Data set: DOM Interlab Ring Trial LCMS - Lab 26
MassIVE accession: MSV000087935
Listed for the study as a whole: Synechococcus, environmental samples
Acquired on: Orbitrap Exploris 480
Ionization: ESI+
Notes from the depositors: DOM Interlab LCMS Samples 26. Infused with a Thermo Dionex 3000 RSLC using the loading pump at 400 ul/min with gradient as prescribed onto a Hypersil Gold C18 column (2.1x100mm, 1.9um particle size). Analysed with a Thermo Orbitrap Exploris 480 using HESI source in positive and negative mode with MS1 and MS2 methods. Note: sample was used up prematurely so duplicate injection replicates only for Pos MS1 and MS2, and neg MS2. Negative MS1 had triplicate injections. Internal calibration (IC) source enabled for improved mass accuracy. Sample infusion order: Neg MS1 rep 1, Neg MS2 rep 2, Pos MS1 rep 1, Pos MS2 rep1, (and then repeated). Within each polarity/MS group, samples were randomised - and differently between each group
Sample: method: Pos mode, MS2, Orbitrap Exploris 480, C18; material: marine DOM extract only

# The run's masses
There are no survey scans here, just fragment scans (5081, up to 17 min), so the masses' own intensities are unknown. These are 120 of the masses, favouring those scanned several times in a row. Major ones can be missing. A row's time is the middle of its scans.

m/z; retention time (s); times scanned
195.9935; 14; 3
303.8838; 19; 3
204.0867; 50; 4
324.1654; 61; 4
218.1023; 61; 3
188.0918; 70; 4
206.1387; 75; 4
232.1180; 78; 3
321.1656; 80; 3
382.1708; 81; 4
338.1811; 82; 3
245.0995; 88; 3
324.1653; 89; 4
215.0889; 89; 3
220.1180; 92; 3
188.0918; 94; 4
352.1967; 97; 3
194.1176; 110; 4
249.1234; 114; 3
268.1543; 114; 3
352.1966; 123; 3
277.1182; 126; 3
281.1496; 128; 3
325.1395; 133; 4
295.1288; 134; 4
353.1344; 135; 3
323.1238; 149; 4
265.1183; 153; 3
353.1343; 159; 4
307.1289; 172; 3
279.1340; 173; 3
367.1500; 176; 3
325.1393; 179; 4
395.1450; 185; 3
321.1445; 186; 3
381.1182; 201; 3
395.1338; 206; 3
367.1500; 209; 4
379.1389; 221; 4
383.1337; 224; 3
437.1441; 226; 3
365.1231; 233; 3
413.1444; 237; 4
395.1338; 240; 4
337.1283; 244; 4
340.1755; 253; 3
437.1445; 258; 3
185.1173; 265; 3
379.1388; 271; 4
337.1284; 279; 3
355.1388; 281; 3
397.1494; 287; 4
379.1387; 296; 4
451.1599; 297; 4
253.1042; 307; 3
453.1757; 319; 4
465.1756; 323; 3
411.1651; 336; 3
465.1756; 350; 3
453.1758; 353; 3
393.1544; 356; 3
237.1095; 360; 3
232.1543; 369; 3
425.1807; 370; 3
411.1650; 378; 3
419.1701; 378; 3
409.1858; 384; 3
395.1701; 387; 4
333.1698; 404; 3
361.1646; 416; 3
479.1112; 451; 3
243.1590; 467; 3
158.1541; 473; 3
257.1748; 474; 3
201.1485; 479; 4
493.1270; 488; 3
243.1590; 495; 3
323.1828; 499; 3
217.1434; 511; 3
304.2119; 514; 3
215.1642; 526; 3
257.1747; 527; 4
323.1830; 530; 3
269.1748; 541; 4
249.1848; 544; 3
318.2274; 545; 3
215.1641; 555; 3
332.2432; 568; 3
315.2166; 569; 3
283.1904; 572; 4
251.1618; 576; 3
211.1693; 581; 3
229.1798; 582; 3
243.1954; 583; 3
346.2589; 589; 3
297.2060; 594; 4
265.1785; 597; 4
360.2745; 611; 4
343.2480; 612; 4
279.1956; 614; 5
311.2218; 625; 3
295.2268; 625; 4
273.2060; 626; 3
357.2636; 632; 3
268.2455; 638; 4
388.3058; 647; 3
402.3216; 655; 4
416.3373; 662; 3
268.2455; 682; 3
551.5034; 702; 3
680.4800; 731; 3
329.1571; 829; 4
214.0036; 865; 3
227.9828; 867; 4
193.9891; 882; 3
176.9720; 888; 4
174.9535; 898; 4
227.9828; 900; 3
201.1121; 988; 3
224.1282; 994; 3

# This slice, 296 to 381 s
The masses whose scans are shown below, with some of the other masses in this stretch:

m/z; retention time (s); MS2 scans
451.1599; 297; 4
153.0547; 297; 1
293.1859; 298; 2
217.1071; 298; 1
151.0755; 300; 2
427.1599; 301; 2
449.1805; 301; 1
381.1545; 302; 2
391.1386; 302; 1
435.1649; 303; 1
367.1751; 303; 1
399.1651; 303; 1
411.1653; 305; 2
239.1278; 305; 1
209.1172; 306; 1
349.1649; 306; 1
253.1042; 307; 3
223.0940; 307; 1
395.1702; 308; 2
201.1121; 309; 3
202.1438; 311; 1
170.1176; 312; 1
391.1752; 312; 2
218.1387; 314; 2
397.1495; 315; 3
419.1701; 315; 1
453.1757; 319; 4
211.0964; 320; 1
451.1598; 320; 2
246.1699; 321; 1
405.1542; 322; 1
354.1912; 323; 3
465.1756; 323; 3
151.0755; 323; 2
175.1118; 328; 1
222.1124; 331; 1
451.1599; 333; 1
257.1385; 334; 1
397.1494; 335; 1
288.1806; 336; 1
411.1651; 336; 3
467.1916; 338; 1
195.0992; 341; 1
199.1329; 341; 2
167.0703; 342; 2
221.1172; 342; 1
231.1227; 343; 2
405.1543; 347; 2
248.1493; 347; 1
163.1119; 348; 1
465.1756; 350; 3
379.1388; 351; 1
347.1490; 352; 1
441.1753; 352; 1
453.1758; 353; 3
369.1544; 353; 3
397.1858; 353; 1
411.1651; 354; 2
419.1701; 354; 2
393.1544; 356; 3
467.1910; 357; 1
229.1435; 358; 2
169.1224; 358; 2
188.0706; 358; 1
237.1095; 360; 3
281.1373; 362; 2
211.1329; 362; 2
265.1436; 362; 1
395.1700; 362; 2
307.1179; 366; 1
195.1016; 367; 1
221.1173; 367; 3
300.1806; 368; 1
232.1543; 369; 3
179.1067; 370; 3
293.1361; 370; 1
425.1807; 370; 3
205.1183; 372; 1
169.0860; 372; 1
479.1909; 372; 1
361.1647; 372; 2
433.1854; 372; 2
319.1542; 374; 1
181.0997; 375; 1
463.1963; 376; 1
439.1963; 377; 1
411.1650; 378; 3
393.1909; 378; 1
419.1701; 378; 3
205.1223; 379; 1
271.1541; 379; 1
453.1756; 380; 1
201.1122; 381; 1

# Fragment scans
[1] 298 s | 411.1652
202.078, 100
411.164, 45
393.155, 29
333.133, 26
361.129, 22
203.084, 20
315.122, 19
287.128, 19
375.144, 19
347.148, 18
Ion C20H27O9+, likely [M+H]+ of C20H26O9; structure open. Confidence 0.88.
Assigned peaks: 411.164: C20H27O9+ precursor; 393.155: C20H25O8+; 375.144: C20H23O7+; 361.129: C19H21O7+; 347.148: C19H23O6+; 333.133: C18H21O6+; 315.122: C18H19O5+; 287.128: C17H19O4+

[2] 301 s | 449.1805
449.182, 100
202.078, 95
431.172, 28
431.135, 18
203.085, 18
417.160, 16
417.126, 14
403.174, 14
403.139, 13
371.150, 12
Ion formula C23H29O9+; adduct and structure open. Confidence 0.97.
Assigned peaks: 449.182: C23H29O9+ precursor; 403.174: C22H27O7+; 403.139: C21H23O8+

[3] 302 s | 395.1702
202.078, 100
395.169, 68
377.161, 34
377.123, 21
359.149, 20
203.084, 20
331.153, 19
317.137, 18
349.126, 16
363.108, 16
Ion C20H27O8+, likely [M+H]+ of C20H26O8; structure open. Confidence 0.93.
Assigned peaks: 395.169: C20H27O8+ precursor; 377.161: C20H25O7+; 359.149: C20H23O6+; 331.153: C19H23O5+

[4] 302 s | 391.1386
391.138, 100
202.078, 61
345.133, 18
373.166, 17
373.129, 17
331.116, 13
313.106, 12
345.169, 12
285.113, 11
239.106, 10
Ion formula C20H23O8+; adduct and structure open. Confidence 0.99.
Assigned peaks: 391.138: C20H23O8+ precursor; 373.129: C20H21O7+; 345.133: C19H21O6+; 313.106: C18H17O5+; 285.113: C17H17O4+; 239.106: C16H15O2+

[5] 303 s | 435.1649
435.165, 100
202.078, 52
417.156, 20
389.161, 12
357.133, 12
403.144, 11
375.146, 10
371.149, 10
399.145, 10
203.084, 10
Ion formula C22H27O9+; adduct and structure open. Confidence 0.98.
Assigned peaks: 435.165: C22H27O9+ precursor; 399.145: C22H23O7+; 371.149: C21H23O6+; 357.133: C20H21O6+

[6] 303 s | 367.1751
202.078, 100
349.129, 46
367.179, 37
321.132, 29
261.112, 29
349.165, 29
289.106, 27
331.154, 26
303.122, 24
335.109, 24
Ion C19H27O7+, likely [M+H]+ of C19H26O7; structure open. Confidence 0.85.
Assigned peaks: 367.179: C19H27O7+ precursor; 349.165: C19H25O6+; 331.154: C19H23O5+; 303.122: C17H19O5+; 261.112: C15H17O4+

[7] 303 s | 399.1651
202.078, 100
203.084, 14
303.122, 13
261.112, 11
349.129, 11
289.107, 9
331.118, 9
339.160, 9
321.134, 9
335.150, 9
Ion formula C19H27O9+; adduct and structure open. Another ion of the same compound would help confirm this. Confidence 0.91.
Assigned peaks: 349.129: C18H21O7+; 331.118: C18H19O6+; 321.134: C17H21O6+; 303.122: C17H19O5+; 289.107: C16H17O5+; 261.112: C15H17O4+

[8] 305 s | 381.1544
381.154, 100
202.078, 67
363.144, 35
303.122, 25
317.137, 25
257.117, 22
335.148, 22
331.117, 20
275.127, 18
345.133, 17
Ion C19H25O8+, likely [M+H]+ of C19H24O8; structure open. Confidence 0.94.
Assigned peaks: 381.154: C19H25O8+ precursor; 363.144: C19H23O7+; 345.133: C19H21O6+; 303.122: C17H19O5+; 275.127: C16H19O4+; 257.117: C16H17O3+

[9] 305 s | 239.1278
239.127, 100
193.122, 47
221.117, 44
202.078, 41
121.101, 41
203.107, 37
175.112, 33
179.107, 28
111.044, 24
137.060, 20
Ion formula C13H19O4+; adduct and structure open. Confidence 1.00.
Assigned peaks: 239.127: C13H19O4+ precursor; 221.117: C13H17O3+; 203.107: C13H15O2+; 193.122: C12H17O2+; 179.107: C11H15O2+; 175.112: C12H15O+; 137.060: C8H9O2+; 121.101: C9H13+; 111.044: C6H7O2+

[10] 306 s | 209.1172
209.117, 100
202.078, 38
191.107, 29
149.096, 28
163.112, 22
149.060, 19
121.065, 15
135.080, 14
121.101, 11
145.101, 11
Ion formula C12H17O3+; adduct and structure open. Confidence 0.99.
Assigned peaks: 209.117: C12H17O3+ precursor; 191.107: C12H15O2+; 163.112: C11H15O+; 149.096: C10H13O+; 149.060: C9H9O2+; 145.101: C11H13+; 135.080: C9H11O+; 121.101: C9H13+; 121.065: C8H9O+

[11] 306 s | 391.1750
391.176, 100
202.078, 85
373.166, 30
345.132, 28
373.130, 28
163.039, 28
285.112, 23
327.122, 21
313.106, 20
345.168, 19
Ion formula C21H27O7+; adduct and structure open. Confidence 1.00.
Assigned peaks: 391.176: C21H27O7+ precursor; 345.132: C19H21O6+; 327.122: C19H19O5+; 313.106: C18H17O5+; 285.112: C17H17O4+; 163.039: C9H7O3+

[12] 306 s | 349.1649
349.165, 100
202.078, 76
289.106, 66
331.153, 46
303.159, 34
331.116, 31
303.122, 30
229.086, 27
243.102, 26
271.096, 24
Ion formula C19H25O6+; adduct and structure open. Confidence 1.00.
Assigned peaks: 349.165: C19H25O6+ precursor; 331.153: C19H23O5+; 303.159: C18H23O4+; 303.122: C17H19O5+; 289.106: C16H17O5+; 271.096: C16H15O4+; 243.102: C15H15O3+; 229.086: C14H13O3+

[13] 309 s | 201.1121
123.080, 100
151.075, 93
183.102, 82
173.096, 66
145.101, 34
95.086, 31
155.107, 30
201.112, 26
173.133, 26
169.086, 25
Ion C10H17O4+, likely [M+H]+ of C10H16O4; structure open. Confidence 0.85.
Assigned peaks: 201.112: C10H17O4+ precursor; 183.102: C10H15O3+; 169.086: C9H13O3+; 155.107: C9H15O2+; 151.075: C9H11O2+; 95.086: C7H11+

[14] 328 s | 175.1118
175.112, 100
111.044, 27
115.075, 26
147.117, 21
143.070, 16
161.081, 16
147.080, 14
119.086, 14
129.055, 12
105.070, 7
Ion formula C12H15O+; adduct and structure open.

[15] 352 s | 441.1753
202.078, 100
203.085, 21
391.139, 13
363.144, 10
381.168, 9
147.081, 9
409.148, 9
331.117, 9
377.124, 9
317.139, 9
Ion formula C21H29O10+; adduct and structure open. This scan alone may not settle the call. Confidence 0.96.
Assigned peaks: 391.139: C20H23O8+; 377.124: C19H21O8+; 363.144: C19H23O7+; 331.117: C18H19O6+; 317.139: C18H21O5+; 147.081: C10H11O+

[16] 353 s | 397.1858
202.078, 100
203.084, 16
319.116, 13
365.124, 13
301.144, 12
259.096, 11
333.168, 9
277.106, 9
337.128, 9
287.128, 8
Ion C20H29O8+, likely [M+H]+ of C20H28O8; structure open. Confidence 0.70.
Assigned peaks: 337.128: C17H21O7+; 301.144: C18H21O4+; 287.128: C17H19O4+

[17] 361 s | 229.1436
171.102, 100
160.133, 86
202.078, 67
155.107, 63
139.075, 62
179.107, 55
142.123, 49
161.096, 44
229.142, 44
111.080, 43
Ion C12H21O4+, likely [M+H]+ of C12H20O4; structure open. Confidence 0.85.
Assigned peaks: 229.142: C12H21O4+ precursor; 179.107: C11H15O2+; 171.102: C9H15O3+; 161.096: C11H13O+; 155.107: C9H15O2+; 139.075: C8H11O2+; 111.080: C7H11O+

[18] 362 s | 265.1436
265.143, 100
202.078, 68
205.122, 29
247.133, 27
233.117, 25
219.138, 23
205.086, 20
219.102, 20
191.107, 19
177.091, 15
Ion formula C15H21O4+; adduct and structure open. Confidence 1.00.
Assigned peaks: 265.143: C15H21O4+ precursor; 247.133: C15H19O3+; 233.117: C14H17O3+; 219.138: C14H19O2+; 219.102: C13H15O3+; 205.122: C13H17O2+; 205.086: C12H13O3+; 191.107: C12H15O2+; 177.091: C11H13O2+

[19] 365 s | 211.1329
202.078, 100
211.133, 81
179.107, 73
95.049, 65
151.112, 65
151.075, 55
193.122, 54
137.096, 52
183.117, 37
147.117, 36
Ion formula C12H19O3+; adduct and structure open. Confidence 1.00.
Assigned peaks: 211.133: C12H19O3+ precursor; 193.122: C12H17O2+; 179.107: C11H15O2+; 151.112: C10H15O+; 151.075: C9H11O2+; 147.117: C11H15+; 137.096: C9H13O+; 95.049: C6H7O+

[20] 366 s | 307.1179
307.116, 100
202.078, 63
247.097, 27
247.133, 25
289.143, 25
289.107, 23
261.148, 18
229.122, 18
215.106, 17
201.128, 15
Losses from the precursor: H2O to 289.107, C2H4O2 to 247.097. Ranked ion formulas (unconfirmed): C16H19O6+ 0.93. Top candidate: [M+H]+ of C16H18O6. Assuming C16H19O6+: assigned ions: 289.107 C16H17O5+, 247.097 C14H15O4+, 229.122 C15H17O2+, 215.106 C14H15O2+, 201.128 C14H17O+.

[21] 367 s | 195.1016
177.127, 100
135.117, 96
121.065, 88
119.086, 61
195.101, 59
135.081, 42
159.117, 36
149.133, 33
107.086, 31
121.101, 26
Ion formula C11H15O3+; adduct and structure open. Confidence 1.00.
Assigned peaks: 195.101: C11H15O3+ precursor; 135.081: C9H11O+; 121.101: C9H13+; 121.065: C8H9O+; 119.086: C9H11+; 107.086: C8H11+

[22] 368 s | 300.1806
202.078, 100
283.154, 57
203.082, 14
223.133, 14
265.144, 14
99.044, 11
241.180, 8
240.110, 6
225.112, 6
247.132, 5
Ion formula probably C15H26NO5+.

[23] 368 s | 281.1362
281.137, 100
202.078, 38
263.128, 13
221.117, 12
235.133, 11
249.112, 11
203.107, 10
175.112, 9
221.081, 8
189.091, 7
Ion formula C13H22NaO5+; adduct and structure open. Another ion of the same compound would help confirm this.

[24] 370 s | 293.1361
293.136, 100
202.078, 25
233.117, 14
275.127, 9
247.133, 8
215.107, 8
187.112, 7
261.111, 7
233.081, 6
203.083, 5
Ion formula C14H22NaO5+; adduct and structure open. Another ion of the same compound would help confirm this. Confidence 0.98.
Assigned peaks: 293.136: C14H22NaO5+ precursor; 233.117: C14H17O3+; 215.107: C14H15O2+; 187.112: C13H15O+

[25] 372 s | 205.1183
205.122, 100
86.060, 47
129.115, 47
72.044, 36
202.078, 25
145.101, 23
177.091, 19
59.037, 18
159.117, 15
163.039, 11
Fragments with one fitting formula: 86.060 C4H8NO+, 72.044 C3H6NO+. Ranked ion formulas (unconfirmed): C8H17N2O4+ 0.08.

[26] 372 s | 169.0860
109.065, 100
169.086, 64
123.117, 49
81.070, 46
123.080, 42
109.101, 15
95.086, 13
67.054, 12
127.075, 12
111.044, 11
Ion C9H13O3+, likely [M+H]+ of C9H12O3; structure open. Confidence 0.75.
Assigned peaks: 169.086: C9H13O3+ precursor; 127.075: C7H11O2+; 111.044: C6H7O2+; 109.065: C7H9O+; 95.086: C7H11+; 81.070: C6H9+; 67.054: C5H7+

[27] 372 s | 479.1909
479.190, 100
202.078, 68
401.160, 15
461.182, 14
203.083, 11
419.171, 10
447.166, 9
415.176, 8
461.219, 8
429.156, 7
Ion formula probably C24H31O10+. Confidence 0.53.
Assigned peaks: 479.190: C24H31O10+ precursor; 461.182: C24H29O9+; 447.166: C23H27O9+; 419.171: C22H27O8+; 415.176: C23H27O7+; 401.160: C22H25O7+

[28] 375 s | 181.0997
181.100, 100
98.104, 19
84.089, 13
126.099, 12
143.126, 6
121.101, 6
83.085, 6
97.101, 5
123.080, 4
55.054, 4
Fragments with one fitting formula: 55.054 C4H7+.

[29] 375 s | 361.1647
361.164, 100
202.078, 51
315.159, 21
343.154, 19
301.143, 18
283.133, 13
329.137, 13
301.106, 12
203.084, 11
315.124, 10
Ion formula C20H25O6+; adduct and structure open. Possibly formed in the source. Confidence 1.00.
Assigned peaks: 361.164: C20H25O6+ precursor; 343.154: C20H23O5+; 329.137: C19H21O5+; 315.159: C19H23O4+; 301.143: C18H21O4+; 283.133: C18H19O3+

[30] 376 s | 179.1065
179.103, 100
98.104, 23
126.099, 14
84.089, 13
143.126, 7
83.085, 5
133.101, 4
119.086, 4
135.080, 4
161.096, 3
Losses from the precursor: H2O to 161.096, CH2O2 to 133.101, C2H4O2 to 119.086. Fragments with one fitting formula: 135.080 C9H11O+, 133.101 C10H13+, 119.086 C9H11+, 83.085 C6H11+.

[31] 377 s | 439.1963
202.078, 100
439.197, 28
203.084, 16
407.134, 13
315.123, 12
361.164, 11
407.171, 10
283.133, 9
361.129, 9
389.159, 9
Reads as calcium adduct ion (CaC16H35N2O9+). Confidence 0.50.

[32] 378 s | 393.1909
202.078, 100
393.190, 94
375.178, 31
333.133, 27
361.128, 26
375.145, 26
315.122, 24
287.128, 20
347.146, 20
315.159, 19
Ion C21H29O7+, likely [M+H]+ of C21H28O7; structure open. Confidence 0.75.
Assigned peaks: 393.190: C21H29O7+ precursor; 333.133: C18H21O6+; 315.159: C19H23O4+; 287.128: C17H19O4+

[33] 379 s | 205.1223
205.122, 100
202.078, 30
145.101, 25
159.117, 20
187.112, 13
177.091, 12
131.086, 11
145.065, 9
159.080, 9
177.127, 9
Ion formula C13H17O2+; adduct and structure open. Confidence 1.00.
Assigned peaks: 205.122: C13H17O2+ precursor; 187.112: C13H15O+; 177.127: C12H17O+; 177.091: C11H13O2+; 159.117: C12H15+; 159.080: C11H11O+; 145.101: C11H13+; 145.065: C10H9O+; 131.086: C10H11+

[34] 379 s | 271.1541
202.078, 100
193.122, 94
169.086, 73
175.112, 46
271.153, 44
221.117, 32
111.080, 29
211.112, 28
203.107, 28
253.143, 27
Ion C14H23O5+, likely [M+H]+ of C14H22O5; structure open. Confidence 0.84.
Assigned peaks: 271.153: C14H23O5+ precursor; 253.143: C14H21O4+; 221.117: C13H17O3+; 203.107: C13H15O2+; 193.122: C12H17O2+; 175.112: C12H15O+; 169.086: C9H13O3+; 111.080: C7H11O+

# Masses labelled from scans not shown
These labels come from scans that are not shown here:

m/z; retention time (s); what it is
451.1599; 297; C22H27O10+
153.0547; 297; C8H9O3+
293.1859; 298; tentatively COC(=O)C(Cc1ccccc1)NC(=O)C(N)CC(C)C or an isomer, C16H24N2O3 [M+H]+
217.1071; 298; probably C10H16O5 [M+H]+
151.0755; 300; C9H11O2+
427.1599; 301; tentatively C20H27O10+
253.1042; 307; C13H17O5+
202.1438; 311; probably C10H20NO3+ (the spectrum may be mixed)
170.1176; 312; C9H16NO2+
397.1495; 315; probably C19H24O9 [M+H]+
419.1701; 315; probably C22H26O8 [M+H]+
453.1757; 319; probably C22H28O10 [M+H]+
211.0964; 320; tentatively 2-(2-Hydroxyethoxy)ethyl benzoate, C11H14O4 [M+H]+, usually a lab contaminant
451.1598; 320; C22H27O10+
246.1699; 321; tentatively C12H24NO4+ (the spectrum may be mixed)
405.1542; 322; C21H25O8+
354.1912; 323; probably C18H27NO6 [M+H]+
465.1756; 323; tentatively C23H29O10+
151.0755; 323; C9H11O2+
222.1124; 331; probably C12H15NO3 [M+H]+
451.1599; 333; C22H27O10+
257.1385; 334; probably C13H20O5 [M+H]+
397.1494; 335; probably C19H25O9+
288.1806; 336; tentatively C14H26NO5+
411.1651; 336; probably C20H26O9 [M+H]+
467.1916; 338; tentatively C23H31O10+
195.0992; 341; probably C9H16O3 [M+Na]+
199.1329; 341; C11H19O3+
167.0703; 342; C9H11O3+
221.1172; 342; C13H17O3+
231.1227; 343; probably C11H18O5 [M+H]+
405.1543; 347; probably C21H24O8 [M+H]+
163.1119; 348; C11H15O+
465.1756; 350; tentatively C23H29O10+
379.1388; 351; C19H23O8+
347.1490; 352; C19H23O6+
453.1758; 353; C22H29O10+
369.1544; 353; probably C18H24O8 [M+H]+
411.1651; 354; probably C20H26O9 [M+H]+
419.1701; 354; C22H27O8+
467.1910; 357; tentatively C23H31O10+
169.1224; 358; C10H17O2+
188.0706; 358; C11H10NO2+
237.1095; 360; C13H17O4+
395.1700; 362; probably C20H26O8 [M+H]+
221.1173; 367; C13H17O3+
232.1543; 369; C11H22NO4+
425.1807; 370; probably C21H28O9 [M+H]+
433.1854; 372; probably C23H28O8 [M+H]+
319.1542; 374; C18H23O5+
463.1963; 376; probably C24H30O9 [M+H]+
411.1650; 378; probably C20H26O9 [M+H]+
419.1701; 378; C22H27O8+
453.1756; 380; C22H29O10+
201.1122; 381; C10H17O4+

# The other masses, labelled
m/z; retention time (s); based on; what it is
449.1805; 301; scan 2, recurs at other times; C23H29O9+ (perhaps background, or a peak's tail)
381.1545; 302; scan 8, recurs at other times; probably C19H24O8 [M+H]+ (perhaps background, or a peak's tail)
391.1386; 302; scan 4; C20H23O8+
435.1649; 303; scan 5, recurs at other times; C22H27O9+ (perhaps background, or a peak's tail)
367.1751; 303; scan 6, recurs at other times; probably C19H26O7 [M+H]+ (perhaps background, or a peak's tail)
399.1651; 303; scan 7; probably C19H27O9+
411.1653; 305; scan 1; probably C20H26O9 [M+H]+
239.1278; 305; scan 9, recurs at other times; C13H19O4+ (perhaps background, or a peak's tail)
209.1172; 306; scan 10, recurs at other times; C12H17O3+ (perhaps background, or a peak's tail)
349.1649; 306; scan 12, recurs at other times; C19H25O6+ (perhaps background, or a peak's tail)
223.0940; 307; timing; probably [M+Na]+ of the molecule that gives 201.1121 (C10H16O4)
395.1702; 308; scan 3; probably C20H26O8 [M+H]+
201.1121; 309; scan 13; probably C10H16O4 [M+H]+
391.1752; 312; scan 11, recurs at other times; C21H27O7+ (perhaps background, or a peak's tail)
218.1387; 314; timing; probably [M+NH4]+ of the molecule that gives 201.1121 (C10H16O4)
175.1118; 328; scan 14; probably C12H15O+
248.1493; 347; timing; probably [M+NH4]+ of the molecule that gives 231.1227 (C11H18O5)
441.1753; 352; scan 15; probably C21H29O10+
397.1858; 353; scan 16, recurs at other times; probably C20H28O8 [M+H]+ (perhaps background, or a peak's tail)
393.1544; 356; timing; probably [M+H-H2O]+ of the molecule that gives 411.1651 (C20H26O9)
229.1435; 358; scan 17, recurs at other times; probably C12H20O4 [M+H]+ (perhaps background, or a peak's tail)
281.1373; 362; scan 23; probably C13H22NaO5+
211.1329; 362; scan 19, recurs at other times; C12H19O3+ (perhaps background, or a peak's tail)
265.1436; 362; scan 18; C15H21O4+
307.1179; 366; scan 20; unlabelled
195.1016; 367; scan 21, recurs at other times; C11H15O3+ (perhaps background, or a peak's tail)
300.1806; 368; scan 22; tentatively C15H26NO5+
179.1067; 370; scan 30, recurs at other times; unlabelled (perhaps background, or a peak's tail)
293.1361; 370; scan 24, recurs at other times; probably C14H22NaO5+ (perhaps background, or a peak's tail)
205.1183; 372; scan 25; unlabelled
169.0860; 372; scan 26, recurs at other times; probably C9H12O3 [M+H]+ (perhaps background, or a peak's tail)
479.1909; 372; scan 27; tentatively C24H31O10+
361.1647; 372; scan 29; C20H25O6+
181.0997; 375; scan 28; unlabelled
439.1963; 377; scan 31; probably a calcium adduct ion
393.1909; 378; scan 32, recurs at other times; probably C21H28O7 [M+H]+ (perhaps background, or a peak's tail)
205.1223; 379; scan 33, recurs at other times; C13H17O2+ (perhaps background, or a peak's tail)
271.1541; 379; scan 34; probably C14H22O5 [M+H]+

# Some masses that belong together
- At 309 s, 3 masses probably come from one molecule, C10H16O4: 201.1121 [M+H]+, 223.0940 [M+Na]+ and 218.1387 [M+NH4]+.
- At 343 s, 2 masses probably come from one molecule, C11H18O5: 231.1227 [M+H]+ and 248.1493 [M+NH4]+.
- At 354 s, 2 masses probably come from one molecule, C20H26O9: 411.1651 [M+H]+ and 393.1544 [M+H-H2O]+.